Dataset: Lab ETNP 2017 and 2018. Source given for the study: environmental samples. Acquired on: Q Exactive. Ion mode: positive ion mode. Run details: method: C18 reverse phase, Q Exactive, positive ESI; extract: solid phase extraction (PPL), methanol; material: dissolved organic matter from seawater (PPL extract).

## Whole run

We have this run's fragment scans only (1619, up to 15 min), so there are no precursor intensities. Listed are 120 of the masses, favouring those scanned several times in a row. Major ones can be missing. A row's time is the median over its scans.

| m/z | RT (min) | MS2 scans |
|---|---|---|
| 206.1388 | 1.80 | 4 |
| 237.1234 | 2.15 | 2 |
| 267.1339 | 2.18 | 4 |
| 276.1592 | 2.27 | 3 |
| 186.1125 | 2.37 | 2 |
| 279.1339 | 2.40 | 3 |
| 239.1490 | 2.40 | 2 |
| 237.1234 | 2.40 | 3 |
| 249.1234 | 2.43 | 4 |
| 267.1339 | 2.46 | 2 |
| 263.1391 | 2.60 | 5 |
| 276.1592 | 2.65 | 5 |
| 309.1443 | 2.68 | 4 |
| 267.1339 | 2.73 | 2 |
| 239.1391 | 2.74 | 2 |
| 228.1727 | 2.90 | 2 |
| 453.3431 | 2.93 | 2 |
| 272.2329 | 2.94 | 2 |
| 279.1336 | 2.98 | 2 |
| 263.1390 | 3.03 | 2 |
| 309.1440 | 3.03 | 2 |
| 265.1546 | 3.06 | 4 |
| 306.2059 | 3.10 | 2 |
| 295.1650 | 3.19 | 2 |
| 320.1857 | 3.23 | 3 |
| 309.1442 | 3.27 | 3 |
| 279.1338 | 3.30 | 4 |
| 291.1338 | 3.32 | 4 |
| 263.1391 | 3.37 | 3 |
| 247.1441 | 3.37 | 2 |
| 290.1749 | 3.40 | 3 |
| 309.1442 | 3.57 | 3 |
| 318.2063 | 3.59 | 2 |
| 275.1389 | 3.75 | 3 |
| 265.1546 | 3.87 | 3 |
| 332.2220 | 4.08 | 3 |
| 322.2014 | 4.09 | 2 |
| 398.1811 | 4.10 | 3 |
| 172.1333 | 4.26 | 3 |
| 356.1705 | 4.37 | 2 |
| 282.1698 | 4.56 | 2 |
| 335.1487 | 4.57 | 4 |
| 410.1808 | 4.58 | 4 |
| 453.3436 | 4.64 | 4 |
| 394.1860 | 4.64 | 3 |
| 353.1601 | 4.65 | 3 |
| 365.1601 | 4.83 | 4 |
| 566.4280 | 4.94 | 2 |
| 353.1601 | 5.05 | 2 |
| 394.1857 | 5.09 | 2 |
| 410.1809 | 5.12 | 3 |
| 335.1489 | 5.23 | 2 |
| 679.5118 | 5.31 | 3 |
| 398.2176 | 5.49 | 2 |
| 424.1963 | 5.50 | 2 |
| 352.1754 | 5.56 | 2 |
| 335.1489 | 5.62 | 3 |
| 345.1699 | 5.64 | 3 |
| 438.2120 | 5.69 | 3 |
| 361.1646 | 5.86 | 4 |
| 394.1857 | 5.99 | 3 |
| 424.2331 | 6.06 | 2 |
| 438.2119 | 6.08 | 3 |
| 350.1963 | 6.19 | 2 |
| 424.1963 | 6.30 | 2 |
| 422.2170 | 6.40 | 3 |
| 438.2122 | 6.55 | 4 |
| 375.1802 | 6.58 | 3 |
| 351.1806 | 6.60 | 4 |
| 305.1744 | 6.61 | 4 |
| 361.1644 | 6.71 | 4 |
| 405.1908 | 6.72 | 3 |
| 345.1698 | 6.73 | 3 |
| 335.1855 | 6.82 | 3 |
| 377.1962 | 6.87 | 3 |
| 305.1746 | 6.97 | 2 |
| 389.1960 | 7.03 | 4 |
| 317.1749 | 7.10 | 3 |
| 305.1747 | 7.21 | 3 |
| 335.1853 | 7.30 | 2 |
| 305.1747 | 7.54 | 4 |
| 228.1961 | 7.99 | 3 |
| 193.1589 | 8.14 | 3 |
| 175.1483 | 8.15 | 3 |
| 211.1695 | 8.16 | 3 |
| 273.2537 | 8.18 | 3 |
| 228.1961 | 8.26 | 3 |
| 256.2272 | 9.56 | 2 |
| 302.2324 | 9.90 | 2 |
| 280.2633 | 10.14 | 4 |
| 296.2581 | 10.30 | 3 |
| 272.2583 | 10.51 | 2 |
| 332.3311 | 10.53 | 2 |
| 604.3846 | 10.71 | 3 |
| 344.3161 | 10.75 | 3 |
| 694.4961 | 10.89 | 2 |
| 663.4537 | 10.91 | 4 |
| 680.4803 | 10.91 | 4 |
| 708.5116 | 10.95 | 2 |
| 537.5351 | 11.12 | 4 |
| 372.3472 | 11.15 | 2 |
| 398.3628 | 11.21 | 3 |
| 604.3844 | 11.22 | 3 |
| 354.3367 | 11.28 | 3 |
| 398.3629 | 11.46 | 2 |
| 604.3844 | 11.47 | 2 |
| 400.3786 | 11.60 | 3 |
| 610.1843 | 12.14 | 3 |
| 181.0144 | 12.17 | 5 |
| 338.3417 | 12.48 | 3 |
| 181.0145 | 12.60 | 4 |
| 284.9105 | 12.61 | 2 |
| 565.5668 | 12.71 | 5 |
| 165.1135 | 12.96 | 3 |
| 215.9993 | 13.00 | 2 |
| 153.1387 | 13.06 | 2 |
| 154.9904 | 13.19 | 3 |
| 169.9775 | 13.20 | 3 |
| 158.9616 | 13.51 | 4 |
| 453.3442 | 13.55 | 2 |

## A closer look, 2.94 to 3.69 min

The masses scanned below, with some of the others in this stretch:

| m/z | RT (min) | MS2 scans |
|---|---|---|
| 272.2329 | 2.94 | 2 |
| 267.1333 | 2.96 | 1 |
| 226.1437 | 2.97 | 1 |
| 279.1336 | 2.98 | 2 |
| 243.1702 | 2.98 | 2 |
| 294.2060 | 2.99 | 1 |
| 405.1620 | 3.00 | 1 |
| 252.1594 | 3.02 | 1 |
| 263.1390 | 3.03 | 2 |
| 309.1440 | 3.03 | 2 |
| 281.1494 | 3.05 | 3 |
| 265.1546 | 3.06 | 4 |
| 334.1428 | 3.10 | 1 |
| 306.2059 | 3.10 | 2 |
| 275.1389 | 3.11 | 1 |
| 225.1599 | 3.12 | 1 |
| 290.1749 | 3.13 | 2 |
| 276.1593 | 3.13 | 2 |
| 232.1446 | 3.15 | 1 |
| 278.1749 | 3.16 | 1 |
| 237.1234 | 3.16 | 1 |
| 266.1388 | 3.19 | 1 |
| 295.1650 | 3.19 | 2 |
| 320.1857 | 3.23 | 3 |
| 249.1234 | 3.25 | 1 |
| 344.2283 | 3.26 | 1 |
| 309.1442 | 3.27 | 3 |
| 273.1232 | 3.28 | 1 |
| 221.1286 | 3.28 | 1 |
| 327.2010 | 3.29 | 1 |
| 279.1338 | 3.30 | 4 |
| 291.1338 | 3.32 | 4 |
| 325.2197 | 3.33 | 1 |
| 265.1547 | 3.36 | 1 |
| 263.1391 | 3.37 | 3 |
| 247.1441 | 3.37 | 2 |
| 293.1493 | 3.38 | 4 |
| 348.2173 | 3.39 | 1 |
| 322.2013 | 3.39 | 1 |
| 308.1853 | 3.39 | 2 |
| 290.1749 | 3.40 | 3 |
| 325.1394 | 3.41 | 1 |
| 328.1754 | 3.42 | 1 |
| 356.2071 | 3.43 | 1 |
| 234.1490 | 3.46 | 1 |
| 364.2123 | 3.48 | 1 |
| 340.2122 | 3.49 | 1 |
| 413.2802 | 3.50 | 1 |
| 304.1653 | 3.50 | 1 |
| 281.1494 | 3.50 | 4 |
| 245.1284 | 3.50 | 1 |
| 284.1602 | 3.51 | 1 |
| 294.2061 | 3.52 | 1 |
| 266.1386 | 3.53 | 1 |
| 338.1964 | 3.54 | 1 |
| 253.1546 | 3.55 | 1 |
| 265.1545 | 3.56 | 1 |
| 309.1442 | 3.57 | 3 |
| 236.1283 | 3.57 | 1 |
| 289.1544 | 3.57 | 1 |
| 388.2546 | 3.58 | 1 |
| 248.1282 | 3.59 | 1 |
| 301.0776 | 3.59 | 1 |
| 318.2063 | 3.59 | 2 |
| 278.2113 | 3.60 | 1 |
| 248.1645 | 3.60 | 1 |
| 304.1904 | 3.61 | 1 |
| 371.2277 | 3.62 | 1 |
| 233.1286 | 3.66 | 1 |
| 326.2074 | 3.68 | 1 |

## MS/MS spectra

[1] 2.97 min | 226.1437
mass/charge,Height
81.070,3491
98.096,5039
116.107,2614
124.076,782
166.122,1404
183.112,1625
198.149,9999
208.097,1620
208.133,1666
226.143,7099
The ion is C12H20NO3+. Estimated probability 1.00.
Peak assignments: 226.143: C12H20NO3+ (precursor); 208.133: C12H18NO2+ loss of H2O; 198.149: C11H20NO2+ loss of CO; 166.122: C10H16NO+ loss of C2H4O2; 124.076: C7H10NO+ loss of C5H10O2; 116.107: C6H14NO+ loss of C6H6O2; 98.096: C6H12N+ loss of C6H8O3; 81.070: C6H9+ loss of C6H11NO3

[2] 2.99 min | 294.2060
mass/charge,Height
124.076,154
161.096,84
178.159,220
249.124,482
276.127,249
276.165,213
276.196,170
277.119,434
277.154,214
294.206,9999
Ion formula probably C17H28NO3+. This scan alone may not settle the call.

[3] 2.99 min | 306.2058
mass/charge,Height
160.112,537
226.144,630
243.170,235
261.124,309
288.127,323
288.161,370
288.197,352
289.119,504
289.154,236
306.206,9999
Ion formula probably C18H28NO3+. This scan alone may not settle the call.

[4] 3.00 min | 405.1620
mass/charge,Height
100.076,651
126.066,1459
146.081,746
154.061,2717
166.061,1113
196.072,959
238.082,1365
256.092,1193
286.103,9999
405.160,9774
Formula candidates: C15H25N4O9+ 0.67. If right, neutral C15H24N4O9, [M+H]+. Assuming C15H25N4O9+: assigned ions: 286.103 C11H16N3O6+, 256.092 C10H14N3O5+, 238.082 C10H12N3O4+, 196.072 C8H10N3O3+, 166.061 C7H8N3O2+, 154.061 C6H8N3O2+, 146.081 C6H12NO3+, 126.066 C5H8N3O+, 100.076 C5H10NO+.

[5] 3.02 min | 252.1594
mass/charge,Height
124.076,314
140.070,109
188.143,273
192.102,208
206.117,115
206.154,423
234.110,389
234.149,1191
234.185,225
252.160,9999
Ion C14H22NO3+, likely [M+H]+ of C14H21NO3; structure open. Estimated probability 0.83.
Peak assignments: 252.160: C14H22NO3+ (precursor); 234.149: C14H20NO2+ loss of H2O; 206.154: C13H20NO+ loss of CH2O2; 206.117: C12H16NO2+ loss of C2H6O; 192.102: C11H14NO2+ loss of C3H8O; 188.143: C13H18N+ loss of CH2O2 + H2O; 140.070: C7H10NO2+ loss of C7H12O; 124.076: C7H10NO+ loss of C7H12O2

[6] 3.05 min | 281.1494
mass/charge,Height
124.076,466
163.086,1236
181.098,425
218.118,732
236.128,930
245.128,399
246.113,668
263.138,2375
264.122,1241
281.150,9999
Ion formula probably C14H21N2O4+. Estimated probability 0.89.
Peak assignments: 281.150: C14H21N2O4+ (precursor); 264.122: C14H18NO4+ loss of NH3; 246.113: C14H16NO3+ loss of H2O + NH3; 245.128: C14H17N2O2+ loss of 2 H2O; 236.128: C13H18NO3+ loss of CH3NO; 218.118: C13H16NO2+ loss of CH5NO2; 181.098: C9H13N2O2+ loss of C5H8O2; 163.086: C9H11N2O+ loss of C5H10O3; 124.076: C7H10NO+ loss of C7H11NO3

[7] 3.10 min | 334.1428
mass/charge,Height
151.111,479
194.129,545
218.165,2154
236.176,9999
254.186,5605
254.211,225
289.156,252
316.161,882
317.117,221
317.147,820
Formula candidates: C13H24N3O5S+ 0.54. If right, neutral C13H23N3O5S, [M+H]+. Assuming C13H24N3O5S+: assigned product ions: 254.186 C13H24N3O2+, 236.176 C13H22N3O+, 194.129 C10H16N3O+, 151.111 C10H15O+. Neutral losses: SO3 to 254.186.

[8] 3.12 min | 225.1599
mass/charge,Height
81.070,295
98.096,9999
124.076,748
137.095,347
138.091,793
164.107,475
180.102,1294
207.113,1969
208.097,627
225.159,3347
The ion is C12H21N2O2+. Estimated probability 0.98.
Peak assignments: 225.159: C12H21N2O2+ (precursor); 180.102: C10H14NO2+ loss of C2H7N; 164.107: C10H14NO+ loss of C2H7NO; 138.091: C8H12NO+ loss of C4H9NO; 124.076: C7H10NO+ loss of C5H11NO; 98.096: C6H12N+ loss of C6H9NO2

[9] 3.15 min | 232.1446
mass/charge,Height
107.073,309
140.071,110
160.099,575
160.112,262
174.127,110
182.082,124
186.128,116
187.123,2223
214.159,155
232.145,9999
Ion formula probably C13H18N3O+. Estimated probability 0.81.
Peak assignments: 232.145: C13H18N3O+ (precursor); 187.123: C12H15N2+ loss of CH3NO; 174.127: C12H16N+ loss of CH2N2O; 160.112: C11H14N+ loss of C2H4N2O; 160.099: C10H12N2+•; 107.073: C7H9N+•

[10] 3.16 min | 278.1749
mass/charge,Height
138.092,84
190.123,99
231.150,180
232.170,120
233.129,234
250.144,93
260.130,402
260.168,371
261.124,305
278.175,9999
Ion C16H24NO3+, likely [M+H]+ of C16H23NO3; structure open.

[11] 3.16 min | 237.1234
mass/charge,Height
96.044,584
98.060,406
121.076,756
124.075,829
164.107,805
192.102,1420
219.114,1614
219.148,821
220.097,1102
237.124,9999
The ion is C12H17N2O3+. Estimated probability 0.99.
Peak assignments: 237.124: C12H17N2O3+ (precursor); 220.097: C12H14NO3+ loss of NH3; 192.102: C11H14NO2+ loss of CH3NO; 164.107: C10H14NO+ loss of C2H3NO2; 124.075: C7H10NO+ loss of C5H7NO2; 121.076: C7H9N2+ loss of C5H8O3; 98.060: C5H8NO+ loss of C7H9NO2; 96.044: C5H6NO+ loss of C7H11NO2

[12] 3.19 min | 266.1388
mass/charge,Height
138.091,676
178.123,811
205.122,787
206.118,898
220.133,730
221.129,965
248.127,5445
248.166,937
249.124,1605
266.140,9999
The ion is C14H20NO4+.

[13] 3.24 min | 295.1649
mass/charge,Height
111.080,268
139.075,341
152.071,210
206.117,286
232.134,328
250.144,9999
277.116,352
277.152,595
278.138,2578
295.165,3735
The ion is C15H23N2O4+. Estimated probability 0.99.
Peak assignments: 295.165: C15H23N2O4+ (precursor); 278.138: C15H20NO4+ loss of NH3; 250.144: C14H20NO3+ loss of CH3NO

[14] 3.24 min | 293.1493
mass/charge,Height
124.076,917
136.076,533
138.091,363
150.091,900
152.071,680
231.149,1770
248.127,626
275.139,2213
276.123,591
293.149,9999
Ion C15H21N2O4+, likely [M+H]+ of C15H20N2O4; structure open. Estimated probability 0.71.
Ranked candidates for C15H20N2O4 [M+H]+: Epiderstatin, CC1CC(C)C(O)=NC1=CC(=O)CC1CC(=O)N=C(O)C1 (0.11); Bripiodionen, CC(C)C1OC(=C2C(=O)C(CC(N)=O)N=C2O)C=CC1C (0.06); other (0.83)
Peak assignments: 293.149: C15H21N2O4+ (precursor); 276.123: C15H18NO4+ loss of NH3; 275.139: C15H19N2O3+ loss of H2O; 248.127: C14H18NO3+ loss of CH3NO; 231.149: C14H19N2O+ loss of CH2O3; 152.071: C8H10NO2+ loss of C7H11NO2; 150.091: C9H12NO+ loss of C6H9NO3; 138.091: C8H12NO+ loss of C7H9NO3; 136.076: C8H10NO+ loss of C7H11NO3; 124.076: C7H10NO+ loss of C8H11NO3

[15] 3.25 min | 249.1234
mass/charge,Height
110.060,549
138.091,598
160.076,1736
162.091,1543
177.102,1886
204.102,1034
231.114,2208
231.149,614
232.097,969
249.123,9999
The ion is C13H17N2O3+. Estimated probability 0.99.
Peak assignments: 249.123: C13H17N2O3+ (precursor); 232.097: C13H14NO3+ loss of NH3; 204.102: C12H14NO2+ loss of CH3NO; 177.102: C10H13N2O+ loss of C3H4O2; 162.091: C10H12NO+ loss of C3H5NO2; 160.076: C10H10NO+ loss of C3H7NO2; 138.091: C8H12NO+ loss of C5H5NO2; 110.060: C6H8NO+ loss of C7H9NO2

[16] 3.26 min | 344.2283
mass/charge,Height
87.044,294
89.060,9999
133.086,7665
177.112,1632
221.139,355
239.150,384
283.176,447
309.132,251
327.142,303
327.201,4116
[M+NH4]+ of C14H30O8: heptaethylene glycol, OCCOCCOCCOCCOCCOCCOCCO. Estimated probability 0.96.
Ranked candidates for C14H30O8 [M+NH4]+: heptaethylene glycol, OCCOCCOCCOCCOCCOCCOCCO (0.96); other (0.04)
Peak assignments: 327.201: C14H31O8+ loss of NH3; 283.176: C12H27O7+ (*OCCOCCOCCOCCOCCOCCO); 177.112: C8H17O4+ (*CCOCCOCCOCCO); 133.086: C6H13O3+ (*CCOCCOCCO); 89.060: C4H9O2+ (*CCOCCO)

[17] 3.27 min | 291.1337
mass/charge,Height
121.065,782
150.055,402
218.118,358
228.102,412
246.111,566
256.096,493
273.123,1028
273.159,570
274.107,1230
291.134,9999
The ion is C15H19N2O4+. Estimated probability 1.00.
Peak assignments: 291.134: C15H19N2O4+ (precursor); 274.107: C15H16NO4+ loss of NH3; 273.123: C15H17N2O3+ loss of H2O; 228.102: C14H14NO2+ loss of CH5NO2; 218.118: C13H16NO2+ loss of C2H3NO2; 150.055: C8H8NO2+ loss of C7H11NO2; 121.065: C8H9O+ loss of C7H10N2O3

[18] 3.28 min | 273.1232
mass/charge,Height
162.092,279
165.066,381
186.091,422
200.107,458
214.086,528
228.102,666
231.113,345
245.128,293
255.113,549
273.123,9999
The ion is C15H17N2O3+. Estimated probability 1.00.
Peak assignments: 273.123: C15H17N2O3+ (precursor); 255.113: C15H15N2O2+ loss of H2O; 245.128: C14H17N2O2+ loss of CO; 231.113: C13H15N2O2+ loss of C2H2O; 228.102: C14H14NO2+ loss of CH3NO; 214.086: C13H12NO2+ loss of C2H5NO; 200.107: C13H14NO+ loss of C2H3NO2; 186.091: C12H12NO+ loss of C3H5NO2; 165.066: C8H9N2O2+ loss of C7H8O; 162.092: C10H12NO+ loss of C5H5NO2

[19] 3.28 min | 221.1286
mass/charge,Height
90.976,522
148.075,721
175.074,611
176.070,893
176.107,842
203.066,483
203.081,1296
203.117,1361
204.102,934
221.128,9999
The ion is C12H17N2O2+. Estimated probability 0.99.
Peak assignments: 221.128: C12H17N2O2+ (precursor); 204.102: C12H14NO2+ loss of NH3; 203.117: C12H15N2O+ loss of H2O; 176.107: C11H14NO+ loss of CH3NO; 176.070: C10H10NO2+ loss of C2H7N; 175.074: C11H11O2+ loss of CH6N2; 148.075: C9H10NO+ loss of C3H7NO

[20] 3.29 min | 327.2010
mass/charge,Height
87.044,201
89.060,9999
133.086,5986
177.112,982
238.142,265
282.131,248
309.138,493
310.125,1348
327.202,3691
Appears at about the same time as scan 16, and together they fit one molecule, C14H30O8, as [M+NH4]+ there and [M+H]+ here. Tentatively heptaethylene glycol, OCCOCCOCCOCCOCCOCCOCCO or a related isomer (C14H30O8, [M+H]+). Estimated probability 0.68.
Ranked candidates for C14H30O8 [M+H]+: heptaethylene glycol, OCCOCCOCCOCCOCCOCCOCCO (0.13); other (0.87)
Peak assignments: 327.202: C14H31O8+ (precursor); 177.112: C8H17O4+ loss of C6H14O4; 133.086: C6H13O3+ loss of C8H18O5; 89.060: C4H9O2+

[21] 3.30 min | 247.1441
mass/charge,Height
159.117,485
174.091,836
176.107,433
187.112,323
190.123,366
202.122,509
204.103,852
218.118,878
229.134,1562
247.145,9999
The ion is C14H19N2O2+. Estimated probability 0.99.
Peak assignments: 247.145: C14H19N2O2+ (precursor); 229.134: C14H17N2O+ loss of H2O; 218.118: C13H16NO2+ loss of CH3N; 204.103: C12H14NO2+ loss of C2H5N; 202.122: C13H16NO+ loss of CH3NO; 190.123: C12H16NO+ loss of C2H3NO; 187.112: C13H15O+ loss of CH4N2O; 176.107: C11H14NO+ loss of C3H5NO; 174.091: C11H12NO+ loss of C3H7NO; 159.117: C12H15+ loss of C2H4N2O2

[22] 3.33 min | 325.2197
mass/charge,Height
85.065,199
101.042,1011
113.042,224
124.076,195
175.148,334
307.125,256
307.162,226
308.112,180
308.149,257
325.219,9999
Formula candidates: C19H33O2S+ 0.82. Assuming C19H33O2S+: assigned ions: 175.148 C13H19+, 113.042 C6H9S+, 101.042 C5H9S+, 85.065 C5H9O+.

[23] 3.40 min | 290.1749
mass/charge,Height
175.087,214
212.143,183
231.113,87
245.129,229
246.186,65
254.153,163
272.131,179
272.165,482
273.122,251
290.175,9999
The ion is C17H24NO3+. Estimated probability 0.96.
Peak assignments: 290.175: C17H24NO3+ (precursor); 272.165: C17H22NO2+ loss of H2O; 254.153: C17H20NO+ loss of 2 H2O; 246.186: C16H24NO+ loss of CO2; 212.143: C15H18N+ loss of C2H6O3

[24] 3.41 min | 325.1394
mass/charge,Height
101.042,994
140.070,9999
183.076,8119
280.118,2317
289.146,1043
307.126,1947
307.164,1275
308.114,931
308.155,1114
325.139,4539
Ion C15H21N2O6+, likely [M+H]+ of C15H20N2O6; structure open. Estimated probability 0.84.
Peak assignments: 325.139: C15H21N2O6+ (precursor); 308.114: C15H18NO6+ loss of NH3; 280.118: C14H18NO5+ loss of CH3NO; 183.076: C8H11N2O3+ loss of C7H10O3; 140.070: C7H10NO2+ loss of C8H11NO4

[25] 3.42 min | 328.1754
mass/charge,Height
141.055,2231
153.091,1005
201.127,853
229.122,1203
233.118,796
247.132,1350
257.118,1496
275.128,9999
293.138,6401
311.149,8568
Ion C16H26NO6+, likely [M+NH4]+ of C16H22O6; structure open. Estimated probability 1.00.
Peak assignments: 311.149: C16H23O6+ loss of NH3; 293.138: C16H21O5+ loss of H2O + NH3; 275.128: C16H19O4+ loss of 2 H2O + NH3; 257.118: C16H17O3+; 247.132: C15H19O3+; 233.118: C14H17O3+; 229.122: C15H17O2+; 201.127: C14H17O+; 153.091: C9H13O2+ loss of C7H13NO4; 141.055: C7H9O3+ loss of C9H17NO3

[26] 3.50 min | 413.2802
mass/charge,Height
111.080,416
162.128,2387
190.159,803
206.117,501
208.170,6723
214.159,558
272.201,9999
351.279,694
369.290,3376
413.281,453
Ion C25H37N2O3+, likely [M+H]+ of C25H36N2O3; structure open. Estimated probability 0.78.
Peak assignments: 413.281: C25H37N2O3+ (precursor); 369.290: C24H37N2O+ loss of CO2; 351.279: C24H35N2+ loss of CH2O3; 272.201: C18H26NO+ loss of C7H11NO2; 214.159: C15H20N+ loss of C10H17NO3; 208.170: C13H22NO+; 206.117: C12H16NO2+; 190.159: C13H20N+; 162.128: C11H16N+; 111.080: C7H11O+

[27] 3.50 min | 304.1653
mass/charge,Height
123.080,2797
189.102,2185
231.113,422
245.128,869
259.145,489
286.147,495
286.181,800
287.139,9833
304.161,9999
The ion is C16H22N3O3+. Estimated probability 0.97.
Peak assignments: 287.139: C16H19N2O3+ loss of NH3; 259.145: C15H19N2O2+ loss of CH3NO; 245.128: C14H17N2O2+ loss of C2H5NO; 231.113: C13H15N2O2+ loss of C3H7NO; 189.102: C11H13N2O+ loss of C5H9NO2; 123.080: C8H11O+ loss of C8H11N3O2

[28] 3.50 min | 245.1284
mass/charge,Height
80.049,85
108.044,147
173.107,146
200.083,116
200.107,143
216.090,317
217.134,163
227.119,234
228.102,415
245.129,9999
The ion is C14H17N2O2+. Estimated probability 0.99.
Peak assignments: 245.129: C14H17N2O2+ (precursor); 228.102: C14H14NO2+ loss of NH3; 227.119: C14H15N2O+ loss of H2O; 217.134: C13H17N2O+ loss of CO; 216.090: C12H12N2O2+•; 200.107: C13H14NO+ loss of CH3NO; 200.083: C13H12O2+•; 173.107: C11H13N2+ loss of C3H4O2; 108.044: C6H6NO+ loss of C8H11NO; 80.049: C5H6N+ loss of C9H11NO2

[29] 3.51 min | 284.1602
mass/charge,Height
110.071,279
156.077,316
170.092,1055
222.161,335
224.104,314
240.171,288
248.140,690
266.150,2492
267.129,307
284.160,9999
Ion formula probably C13H22N3O4+. Estimated probability 0.85.
Peak assignments: 284.160: C13H22N3O4+ (precursor); 266.150: C13H20N3O3+ loss of H2O; 248.140: C13H18N3O2+ loss of 2 H2O; 240.171: C12H22N3O2+ loss of CO2; 224.104: C12H16O4+•; 222.161: C12H20N3O+ loss of CH2O3; 170.092: C7H12N3O2+ loss of C6H10O2; 156.077: C6H10N3O2+ loss of C7H12O2; 110.071: C5H8N3+ loss of C8H14O4

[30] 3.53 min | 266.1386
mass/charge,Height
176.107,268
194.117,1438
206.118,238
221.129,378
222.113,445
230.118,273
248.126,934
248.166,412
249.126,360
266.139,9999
The ion is C14H20NO4+. Estimated probability 0.99.
Peak assignments: 266.139: C14H20NO4+ (precursor); 230.118: C14H16NO2+ loss of 2 H2O; 222.113: C12H16NO3+ loss of C2H4O; 206.118: C12H16NO2+ loss of C2H4O2; 194.117: C11H16NO2+ loss of C3H4O2; 176.107: C11H14NO+ loss of C3H6O3

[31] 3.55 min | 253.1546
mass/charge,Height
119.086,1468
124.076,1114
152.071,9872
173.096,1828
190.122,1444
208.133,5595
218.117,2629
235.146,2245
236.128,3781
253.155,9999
Ion formula probably C13H21N2O3+. Estimated probability 0.88.
Peak assignments: 253.155: C13H21N2O3+ (precursor); 236.128: C13H18NO3+ loss of NH3; 218.117: C13H16NO2+ loss of H2O + NH3; 208.133: C12H18NO2+ loss of CH3NO; 190.122: C12H16NO+ loss of CH5NO2; 173.096: C12H13O+; 152.071: C8H10NO2+ loss of C5H11NO; 124.076: C7H10NO+ loss of C6H11NO2; 119.086: C9H11+ loss of C4H10N2O3

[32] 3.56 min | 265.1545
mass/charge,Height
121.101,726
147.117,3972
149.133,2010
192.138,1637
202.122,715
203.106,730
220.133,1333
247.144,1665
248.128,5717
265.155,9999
The ion is C14H21N2O3+. Estimated probability 0.99.
Peak assignments: 265.155: C14H21N2O3+ (precursor); 248.128: C14H18NO3+ loss of NH3; 247.144: C14H19N2O2+ loss of H2O; 220.133: C13H18NO2+ loss of CH3NO; 203.106: C13H15O2+ loss of CH6N2O; 202.122: C13H16NO+ loss of CH5NO2; 192.138: C12H18NO+ loss of C2H3NO2; 149.133: C11H17+ loss of C3H4N2O3; 147.117: C11H15+ loss of C3H6N2O3; 121.101: C9H13+ loss of C5H8N2O3

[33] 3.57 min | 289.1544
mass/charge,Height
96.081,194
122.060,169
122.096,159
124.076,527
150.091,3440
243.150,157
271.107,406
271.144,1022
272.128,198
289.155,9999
The ion is C16H21N2O3+. Estimated probability 1.00.
Peak assignments: 289.155: C16H21N2O3+ (precursor); 272.128: C16H18NO3+ loss of NH3; 271.144: C16H19N2O2+ loss of H2O; 150.091: C9H12NO+ loss of C7H9NO2; 124.076: C7H10NO+ loss of C9H11NO2; 122.096: C8H12N+ loss of C8H9NO3; 122.060: C7H8NO+ loss of C9H13NO2; 96.081: C6H10N+ loss of C10H11NO3

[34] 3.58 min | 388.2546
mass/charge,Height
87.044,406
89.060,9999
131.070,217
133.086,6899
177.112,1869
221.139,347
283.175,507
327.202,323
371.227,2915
[M+NH4]+ of C16H34O9: Octaethylene glycol, OCCOCCOCCOCCOCCOCCOCCOCCO. Estimated probability 0.91. Class: Organooxygen compounds.
Ranked candidates for C16H34O9 [M+NH4]+: Octaethylene glycol, OCCOCCOCCOCCOCCOCCOCCOCCO (0.91); other (0.09)
Peak assignments: 371.227: C16H35O9+ loss of NH3; 283.175: C12H27O7+ (*OCCOCCOCCOCCOCCOCCO); 177.112: C8H17O4+ (*CCOCCOCCOCCO); 133.086: C6H13O3+ (*CCOCCOCCO); 89.060: C4H9O2+ (*CCOCCO); 87.044: C4H7O2+

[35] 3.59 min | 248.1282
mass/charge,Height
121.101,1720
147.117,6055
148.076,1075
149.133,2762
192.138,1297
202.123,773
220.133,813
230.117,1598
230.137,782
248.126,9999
The ion is C14H18NO3+. Estimated probability 1.00.
Peak assignments: 248.126: C14H18NO3+ (precursor); 230.117: C14H16NO2+ loss of H2O; 220.133: C13H18NO2+ loss of CO; 202.123: C13H16NO+ loss of CH2O2; 192.138: C12H18NO+ loss of C2O2; 149.133: C11H17+ loss of C3HNO3; 148.076: C9H10NO+ loss of C5H8O2; 147.117: C11H15+ loss of C3H3NO3; 121.101: C9H13+ loss of C5H5NO3

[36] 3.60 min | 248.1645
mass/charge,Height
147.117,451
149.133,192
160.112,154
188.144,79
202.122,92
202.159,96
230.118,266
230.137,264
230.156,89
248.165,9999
The ion is C15H22NO2+. Estimated probability 0.94.
Peak assignments: 248.165: C15H22NO2+ (precursor); 202.159: C14H20N+ loss of CH2O2; 202.122: C13H16NO+ loss of C2H6O; 188.144: C13H18N+ loss of C2H4O2; 160.112: C11H14N+ loss of C4H8O2; 149.133: C11H17+ loss of C4H5NO2; 147.117: C11H15+ loss of C4H7NO2

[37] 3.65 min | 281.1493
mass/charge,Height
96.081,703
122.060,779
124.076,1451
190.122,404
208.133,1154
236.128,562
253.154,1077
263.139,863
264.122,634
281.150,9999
The ion is C14H21N2O4+. Estimated probability 0.91.
Peak assignments: 281.150: C14H21N2O4+ (precursor); 264.122: C14H18NO4+ loss of NH3; 263.139: C14H19N2O3+ loss of H2O; 253.154: C13H21N2O3+ loss of CO; 236.128: C13H18NO3+ loss of CH3NO; 208.133: C12H18NO2+ loss of C2H3NO2; 190.122: C12H16NO+ loss of C2H5NO3; 124.076: C7H10NO+ loss of C7H11NO3; 122.060: C7H8NO+ loss of C7H13NO3; 96.081: C6H10N+ loss of C8H11NO4

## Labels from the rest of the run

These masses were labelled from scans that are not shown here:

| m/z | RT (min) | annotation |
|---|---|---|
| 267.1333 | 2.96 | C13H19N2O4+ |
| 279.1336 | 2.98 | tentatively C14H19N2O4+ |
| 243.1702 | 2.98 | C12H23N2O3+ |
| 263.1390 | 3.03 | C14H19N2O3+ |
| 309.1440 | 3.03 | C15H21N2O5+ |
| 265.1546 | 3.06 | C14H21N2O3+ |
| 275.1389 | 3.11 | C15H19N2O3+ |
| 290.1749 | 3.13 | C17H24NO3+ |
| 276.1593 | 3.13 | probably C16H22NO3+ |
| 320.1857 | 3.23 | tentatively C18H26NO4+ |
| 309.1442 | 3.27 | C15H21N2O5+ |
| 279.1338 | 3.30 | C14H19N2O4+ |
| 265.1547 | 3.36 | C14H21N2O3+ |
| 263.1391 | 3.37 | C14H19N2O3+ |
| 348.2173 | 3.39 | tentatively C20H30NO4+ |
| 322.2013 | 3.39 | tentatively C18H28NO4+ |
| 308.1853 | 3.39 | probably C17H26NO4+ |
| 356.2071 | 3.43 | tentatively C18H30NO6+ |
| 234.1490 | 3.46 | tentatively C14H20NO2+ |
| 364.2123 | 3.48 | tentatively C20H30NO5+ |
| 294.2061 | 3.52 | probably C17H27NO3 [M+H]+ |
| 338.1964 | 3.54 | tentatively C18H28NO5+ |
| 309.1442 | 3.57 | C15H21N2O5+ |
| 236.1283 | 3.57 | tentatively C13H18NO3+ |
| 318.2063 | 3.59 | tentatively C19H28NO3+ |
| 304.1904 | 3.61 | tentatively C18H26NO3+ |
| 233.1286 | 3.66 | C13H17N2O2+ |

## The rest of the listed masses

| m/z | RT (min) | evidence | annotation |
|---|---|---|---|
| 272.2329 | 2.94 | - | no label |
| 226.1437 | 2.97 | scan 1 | C12H20NO3+ |
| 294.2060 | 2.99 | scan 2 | tentatively C17H28NO3+ |
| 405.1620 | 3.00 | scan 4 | no label |
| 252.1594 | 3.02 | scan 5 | probably C14H21NO3 [M+H]+ |
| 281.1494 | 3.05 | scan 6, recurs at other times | tentatively C14H21N2O4+ (perhaps background, or a peak's tail) |
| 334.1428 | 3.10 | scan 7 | no label |
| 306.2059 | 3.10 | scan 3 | tentatively C18H28NO3+ |
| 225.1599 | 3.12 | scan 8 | C12H21N2O2+ |
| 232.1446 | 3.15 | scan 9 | tentatively C13H18N3O+ |
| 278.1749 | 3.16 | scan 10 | probably C16H23NO3 [M+H]+ |
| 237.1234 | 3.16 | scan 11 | C12H17N2O3+ |
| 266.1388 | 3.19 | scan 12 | probably C14H20NO4+ |
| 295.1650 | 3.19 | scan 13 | C15H23N2O4+ |
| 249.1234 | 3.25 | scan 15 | C13H17N2O3+ |
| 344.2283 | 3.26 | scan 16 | heptaethylene glycol, C14H30O8 [M+NH4]+, usually a lab contaminant |
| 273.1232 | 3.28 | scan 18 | C15H17N2O3+ |
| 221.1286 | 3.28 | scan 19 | C12H17N2O2+ |
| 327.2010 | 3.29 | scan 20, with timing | probably [M+H]+ of the molecule that gives 344.2283 (heptaethylene glycol), usually a lab contaminant |
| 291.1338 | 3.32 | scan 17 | C15H19N2O4+ |
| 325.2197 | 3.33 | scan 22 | no label |
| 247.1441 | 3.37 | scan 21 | C14H19N2O2+ |
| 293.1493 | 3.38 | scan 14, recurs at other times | probably C15H20N2O4 [M+H]+ (perhaps background, or a peak's tail) |
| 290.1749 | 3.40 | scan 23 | C17H24NO3+ |
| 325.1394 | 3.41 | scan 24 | probably C15H20N2O6 [M+H]+ |
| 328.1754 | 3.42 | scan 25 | probably C16H22O6 [M+NH4]+ |
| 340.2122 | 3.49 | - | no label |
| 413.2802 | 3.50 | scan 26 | probably C25H36N2O3 [M+H]+ |
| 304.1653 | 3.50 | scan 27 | C16H22N3O3+ |
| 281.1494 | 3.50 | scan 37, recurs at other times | C14H21N2O4+ (perhaps background, or a peak's tail) |
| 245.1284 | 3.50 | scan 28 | C14H17N2O2+ |
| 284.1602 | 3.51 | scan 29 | tentatively C13H22N3O4+ |
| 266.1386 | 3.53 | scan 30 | C14H20NO4+ |
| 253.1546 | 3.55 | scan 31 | tentatively C13H21N2O3+ |
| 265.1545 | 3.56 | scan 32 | C14H21N2O3+ |
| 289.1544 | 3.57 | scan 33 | C16H21N2O3+ |
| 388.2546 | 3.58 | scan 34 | Octaethylene glycol, C16H34O9 [M+NH4]+, usually a lab contaminant |
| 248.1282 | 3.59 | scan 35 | C14H18NO3+ |
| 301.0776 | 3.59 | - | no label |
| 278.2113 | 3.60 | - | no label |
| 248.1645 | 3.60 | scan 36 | C15H22NO2+ |
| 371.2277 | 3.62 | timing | probably [M+H]+ of the molecule that gives 388.2546 (Octaethylene glycol), usually a lab contaminant |
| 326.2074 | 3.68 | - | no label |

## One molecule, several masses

- At 3.26 min, 2 masses probably come from one molecule, heptaethylene glycol (C14H30O8), usually a lab contaminant: 344.2283 [M+NH4]+ and 327.2010 [M+H]+.
- At 3.58 min, 2 masses probably come from one molecule, Octaethylene glycol (C16H34O9), usually a lab contaminant: 388.2546 [M+NH4]+ and 371.2277 [M+H]+.